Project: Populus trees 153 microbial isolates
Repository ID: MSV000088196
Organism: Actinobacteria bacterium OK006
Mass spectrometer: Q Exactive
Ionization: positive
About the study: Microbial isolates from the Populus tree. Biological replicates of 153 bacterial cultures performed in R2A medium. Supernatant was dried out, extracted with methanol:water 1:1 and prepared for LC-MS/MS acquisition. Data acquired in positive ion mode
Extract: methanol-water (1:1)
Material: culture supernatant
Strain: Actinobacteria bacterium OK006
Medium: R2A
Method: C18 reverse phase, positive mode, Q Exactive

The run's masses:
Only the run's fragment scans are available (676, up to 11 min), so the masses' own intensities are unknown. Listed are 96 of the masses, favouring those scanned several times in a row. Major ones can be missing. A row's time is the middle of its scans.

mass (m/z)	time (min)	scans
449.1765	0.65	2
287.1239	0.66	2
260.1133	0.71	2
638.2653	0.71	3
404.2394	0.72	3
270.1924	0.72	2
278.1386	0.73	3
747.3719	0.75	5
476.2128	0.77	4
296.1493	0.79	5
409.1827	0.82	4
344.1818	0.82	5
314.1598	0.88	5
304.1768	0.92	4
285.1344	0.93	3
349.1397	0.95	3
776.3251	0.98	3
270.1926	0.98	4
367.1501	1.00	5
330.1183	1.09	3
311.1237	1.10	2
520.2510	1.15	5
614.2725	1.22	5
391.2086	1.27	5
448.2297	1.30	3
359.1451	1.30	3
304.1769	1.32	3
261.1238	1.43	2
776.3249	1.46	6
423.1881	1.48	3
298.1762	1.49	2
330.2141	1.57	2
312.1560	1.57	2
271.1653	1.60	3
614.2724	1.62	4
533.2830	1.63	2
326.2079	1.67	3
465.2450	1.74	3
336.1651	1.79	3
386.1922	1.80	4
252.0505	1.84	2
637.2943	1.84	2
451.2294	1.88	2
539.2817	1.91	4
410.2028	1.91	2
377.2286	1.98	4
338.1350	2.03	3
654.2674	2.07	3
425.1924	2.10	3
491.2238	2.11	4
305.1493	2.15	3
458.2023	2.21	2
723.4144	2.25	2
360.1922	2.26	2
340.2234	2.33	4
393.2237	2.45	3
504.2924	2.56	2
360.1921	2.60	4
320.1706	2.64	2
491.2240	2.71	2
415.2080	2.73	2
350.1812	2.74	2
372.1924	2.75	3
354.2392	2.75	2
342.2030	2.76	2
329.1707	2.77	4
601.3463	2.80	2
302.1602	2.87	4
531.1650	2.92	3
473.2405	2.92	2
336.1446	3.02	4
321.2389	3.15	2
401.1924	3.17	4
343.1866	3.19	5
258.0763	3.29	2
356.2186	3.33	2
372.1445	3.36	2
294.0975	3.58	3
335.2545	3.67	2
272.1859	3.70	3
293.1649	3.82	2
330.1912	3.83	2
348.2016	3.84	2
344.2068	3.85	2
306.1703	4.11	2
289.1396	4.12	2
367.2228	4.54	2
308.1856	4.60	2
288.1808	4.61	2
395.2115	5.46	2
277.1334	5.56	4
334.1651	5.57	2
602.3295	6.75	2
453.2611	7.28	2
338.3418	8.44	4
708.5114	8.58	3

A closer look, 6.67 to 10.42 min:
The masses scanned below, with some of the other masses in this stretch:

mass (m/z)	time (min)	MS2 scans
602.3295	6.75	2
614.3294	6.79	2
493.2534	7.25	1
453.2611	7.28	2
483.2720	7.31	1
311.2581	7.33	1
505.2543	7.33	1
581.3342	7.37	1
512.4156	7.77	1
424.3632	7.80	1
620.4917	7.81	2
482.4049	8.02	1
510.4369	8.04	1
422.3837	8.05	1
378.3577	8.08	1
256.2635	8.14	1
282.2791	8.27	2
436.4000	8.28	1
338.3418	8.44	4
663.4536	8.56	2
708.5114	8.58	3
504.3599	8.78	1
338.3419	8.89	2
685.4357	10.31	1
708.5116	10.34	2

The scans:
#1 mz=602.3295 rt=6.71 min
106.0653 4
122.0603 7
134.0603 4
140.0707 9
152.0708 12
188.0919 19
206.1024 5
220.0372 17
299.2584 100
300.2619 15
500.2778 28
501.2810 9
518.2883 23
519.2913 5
Small ions: 152.0708 C8H10NO2+, 140.0707 C7H10NO2+, 122.0603 C7H8NO+. Formula candidates: C31H49NNaO9+ 0.16. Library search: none.

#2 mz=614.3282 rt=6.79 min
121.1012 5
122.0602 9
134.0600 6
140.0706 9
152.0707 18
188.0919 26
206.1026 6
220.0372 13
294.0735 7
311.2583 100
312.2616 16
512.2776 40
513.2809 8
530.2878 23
C27H53NO12P+; most likely C27H52NO12P as [M+H]+. No structure assigned. Class: Glycerophospholipids.
Peaks: m/z 530.2878 C26H45NO8P+; m/z 512.2776 C26H43NO7P+; m/z 311.2583 C19H35O3+; m/z 294.0735 C10H17NO7P+; m/z 220.0372 C7H11NO5P+; m/z 206.1026 C8H16NO5+; m/z 188.0919 C8H14NO4+; m/z 152.0707 C8H10NO2+; m/z 140.0706 C7H10NO2+; m/z 134.0600 C8H8NO+; m/z 122.0602 C7H8NO+; m/z 121.1012 C9H13+
Chance of each structure for C27H52NO12P [M+H]+: CCCCCCC=CCCCCCCCC(=O)OCC(O)COP(=O)(O)OCCNCC1(O)OCC(O)C(O)C1O (in silico) 0.13; CCCCCCC=CCCCCCCCC(=O)OC(CO)COP(=O)(O)OCCNCC1(O)OCC(O)C(O)C1O (in silico) 0.06; other 0.81

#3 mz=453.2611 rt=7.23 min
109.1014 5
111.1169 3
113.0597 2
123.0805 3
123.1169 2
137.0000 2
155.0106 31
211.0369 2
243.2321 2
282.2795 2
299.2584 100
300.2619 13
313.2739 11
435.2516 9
Likely the lipid LPG 15:0 (C21H43O9P, [M+H-H2O]+).
Peaks: m/z 435.2516 C21H40O7P+; m/z 313.2739 C19H37O3+; m/z 299.2584 C18H35O3+; m/z 155.0106 C3H8O5P+; m/z 109.1014 C8H13+

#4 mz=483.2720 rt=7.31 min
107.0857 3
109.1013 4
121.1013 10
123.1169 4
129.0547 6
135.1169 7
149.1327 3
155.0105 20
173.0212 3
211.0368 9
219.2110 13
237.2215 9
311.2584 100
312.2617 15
C22H44O9P+; most likely C22H43O9P as [M+H]+. No structure assigned. Class: Glycerophospholipids.
Peaks: m/z 311.2584 C19H35O3+; m/z 237.2215 C16H29O+; m/z 219.2110 C16H27+; m/z 211.0368 C6H12O6P+; m/z 155.0105 C3H8O5P+; m/z 135.1169 C10H15+; m/z 129.0547 C6H9O3+; m/z 123.1169 C9H15+; m/z 121.1013 C9H13+

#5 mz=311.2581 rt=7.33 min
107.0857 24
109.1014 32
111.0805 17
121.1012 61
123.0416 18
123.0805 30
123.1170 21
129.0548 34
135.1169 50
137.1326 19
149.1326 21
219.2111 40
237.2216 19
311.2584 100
The ion is C19H35O3+.
Peaks: m/z 311.2584 C19H35O3+ (precursor); m/z 237.2216 C16H29O+; m/z 219.2111 C16H27+; m/z 149.1326 C11H17+; m/z 137.1326 C10H17+; m/z 135.1169 C10H15+; m/z 129.0548 C6H9O3+; m/z 123.1170 C9H15+; m/z 123.0805 C8H11O+; m/z 121.1012 C9H13+; m/z 111.0805 C7H11O+; m/z 109.1014 C8H13+; m/z 107.0857 C8H11+

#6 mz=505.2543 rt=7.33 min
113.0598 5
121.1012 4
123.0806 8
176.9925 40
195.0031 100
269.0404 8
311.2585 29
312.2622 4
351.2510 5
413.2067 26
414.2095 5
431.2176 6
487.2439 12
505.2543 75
Elutes with scan 4, and the two masses fit one molecule, C22H43O9P, as [M+H]+ there and [M+Na]+ here. Lipid LPG 16:1 (C22H43O9P, [M+Na]+); chains and positions are not fixed.
Peaks: m/z 505.2543 C22H43NaO9P+ (precursor); m/z 487.2439 C22H41NaO8P+; m/z 431.2176 C19H37NaO7P+; m/z 413.2067 C19H35NaO6P+; m/z 351.2510 C19H36NaO4+; m/z 311.2585 C19H35O3+; m/z 269.0404 C6H15NaO8P+; m/z 195.0031 C3H9NaO6P+; m/z 176.9925 C3H7NaO5P+; m/z 123.0806 C8H11O+; m/z 121.1012 C9H13+; m/z 113.0598 C6H9O2+

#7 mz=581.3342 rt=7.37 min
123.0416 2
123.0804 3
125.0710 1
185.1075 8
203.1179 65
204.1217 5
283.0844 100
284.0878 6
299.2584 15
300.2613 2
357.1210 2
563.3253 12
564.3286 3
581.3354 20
Mass differences fit H2O to 563.3253. Formula candidates: C32H45N4O6+ 0.26. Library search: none.

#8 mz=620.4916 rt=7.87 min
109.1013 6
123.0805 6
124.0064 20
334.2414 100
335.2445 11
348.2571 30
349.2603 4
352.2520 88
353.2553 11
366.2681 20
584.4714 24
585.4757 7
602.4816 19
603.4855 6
C34H70NO6S+; most likely C34H69NO6S as [M+H]+. No structure assigned. Class: Fatty Acyls.
Peaks: m/z 602.4816 C34H68NO5S+; m/z 584.4714 C34H66NO4S+; m/z 366.2681 C18H40NO4S+; m/z 352.2520 C17H38NO4S+; m/z 348.2571 C18H38NO3S+; m/z 334.2414 C17H36NO3S+; m/z 124.0064 C2H6NO3S+; m/z 123.0805 C8H11O+; m/z 109.1013 C8H13+
Chance of each structure for C34H69NO6S [M+H]+: Sulfobacin A, CC(C)CCCCCCCCCCCC(O)CC(=O)NC(CS(=O)(=O)O)C(O)CCCCCCCCCCCC(C)C 0.40; CCCCCCCCCCCCCCCC(O)C(=O)NC(CS(=O)(=O)O)C(O)CCCCCCCCCCCCCC 0.08; other 0.52

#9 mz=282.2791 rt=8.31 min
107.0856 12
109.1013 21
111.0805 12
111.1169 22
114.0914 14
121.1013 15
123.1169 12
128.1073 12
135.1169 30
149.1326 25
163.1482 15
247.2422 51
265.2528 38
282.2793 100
A weak lead: FA 18:1 amide, C18H35NO, [M+H]+.
Peaks: m/z 282.2793 C18H36NO+ (precursor); m/z 265.2528 C18H33O+; m/z 247.2422 C18H31+; m/z 149.1326 C11H17+; m/z 135.1169 C10H15+; m/z 128.1073 C7H14NO+; m/z 123.1169 C9H15+; m/z 121.1013 C9H13+; m/z 114.0914 C6H12NO+; m/z 111.1169 C8H15+; m/z 111.0805 C7H11O+; m/z 109.1013 C8H13+; m/z 107.0856 C8H11+

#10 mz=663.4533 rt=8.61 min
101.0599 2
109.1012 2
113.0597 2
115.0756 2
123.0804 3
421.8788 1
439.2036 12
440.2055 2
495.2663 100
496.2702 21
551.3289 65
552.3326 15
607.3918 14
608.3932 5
Likely Tris(2,4-di-tert-butylphenyl)phosphate, CC(C)(C)c1ccc(OP(=O)(Oc2ccc(C(C)(C)C)cc2C(C)(C)C)Oc2ccc(C(C)(C)C)cc2C(C)(C)C)c(C(C)(C)C)c1 (C42H63O4P, [M+H]+). Class: Organic phosphoric acids and derivatives.
Peaks: m/z 607.3918 C38H56O4P+; m/z 551.3289 C34H48O4P+; m/z 495.2663 C30H40O4P+; m/z 439.2036 C26H32O4P+
Chance of each structure for C42H63O4P [M+H]+: Tris(2,4-di-tert-butylphenyl)phosphate, CC(C)(C)c1ccc(OP(=O)(Oc2ccc(C(C)(C)C)cc2C(C)(C)C)Oc2ccc(C(C)(C)C)cc2C(C)(C)C)c(C(C)(C)C)c1 0.83; other 0.17

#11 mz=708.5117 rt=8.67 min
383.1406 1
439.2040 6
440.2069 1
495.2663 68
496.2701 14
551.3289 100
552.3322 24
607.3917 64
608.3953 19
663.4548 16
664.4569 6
Mass differences fit C2H7N to 663.4548. Formula candidates: C44H71NO4P+ 0.17. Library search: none.

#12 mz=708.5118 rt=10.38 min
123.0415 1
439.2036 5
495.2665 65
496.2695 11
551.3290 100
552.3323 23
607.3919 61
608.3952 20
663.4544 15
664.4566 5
Mass differences fit C2H7N to 663.4544. Formula candidates: C44H71NO4P+ 0.13. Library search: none.

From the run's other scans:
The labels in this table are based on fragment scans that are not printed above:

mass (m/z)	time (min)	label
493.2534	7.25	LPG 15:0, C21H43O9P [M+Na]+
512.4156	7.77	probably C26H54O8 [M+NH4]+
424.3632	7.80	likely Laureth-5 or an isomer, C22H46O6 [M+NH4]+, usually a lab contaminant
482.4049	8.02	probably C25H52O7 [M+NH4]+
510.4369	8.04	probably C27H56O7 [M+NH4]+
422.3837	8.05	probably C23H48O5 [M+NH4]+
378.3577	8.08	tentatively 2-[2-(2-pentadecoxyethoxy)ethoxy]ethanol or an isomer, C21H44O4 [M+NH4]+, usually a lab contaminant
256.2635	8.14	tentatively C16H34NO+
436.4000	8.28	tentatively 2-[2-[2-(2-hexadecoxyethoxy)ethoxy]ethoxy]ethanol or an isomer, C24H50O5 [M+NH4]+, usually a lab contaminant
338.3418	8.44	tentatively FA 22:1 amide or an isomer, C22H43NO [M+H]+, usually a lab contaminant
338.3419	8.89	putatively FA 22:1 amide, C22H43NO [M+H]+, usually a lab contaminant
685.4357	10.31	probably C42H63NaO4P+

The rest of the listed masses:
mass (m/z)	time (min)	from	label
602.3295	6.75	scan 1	unassigned
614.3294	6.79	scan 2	probably C27H52NO12P [M+H]+
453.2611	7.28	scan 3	likely LPG 15:0, C21H43O9P [M+H-H2O]+
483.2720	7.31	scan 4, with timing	probably [M+H]+ of the molecule that gives 505.2543 (LPG 16:1)
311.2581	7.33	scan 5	C19H35O3+
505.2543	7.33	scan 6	LPG 16:1, C22H43O9P [M+Na]+
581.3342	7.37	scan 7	unassigned
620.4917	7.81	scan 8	probably C34H69NO6S [M+H]+
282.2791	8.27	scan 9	tentatively FA 18:1 amide, C18H35NO [M+H]+, usually a lab contaminant
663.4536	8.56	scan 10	likely Tris(2,4-di-tert-butylphenyl)phosphate, C42H63O4P [M+H]+, usually a lab contaminant
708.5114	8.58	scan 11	unassigned
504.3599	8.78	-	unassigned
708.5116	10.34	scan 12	unassigned

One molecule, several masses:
- At 7.33 min, 2 masses probably come from one molecule, LPG 16:1 (C22H43O9P): 505.2543 [M+Na]+ and 483.2720 [M+H]+.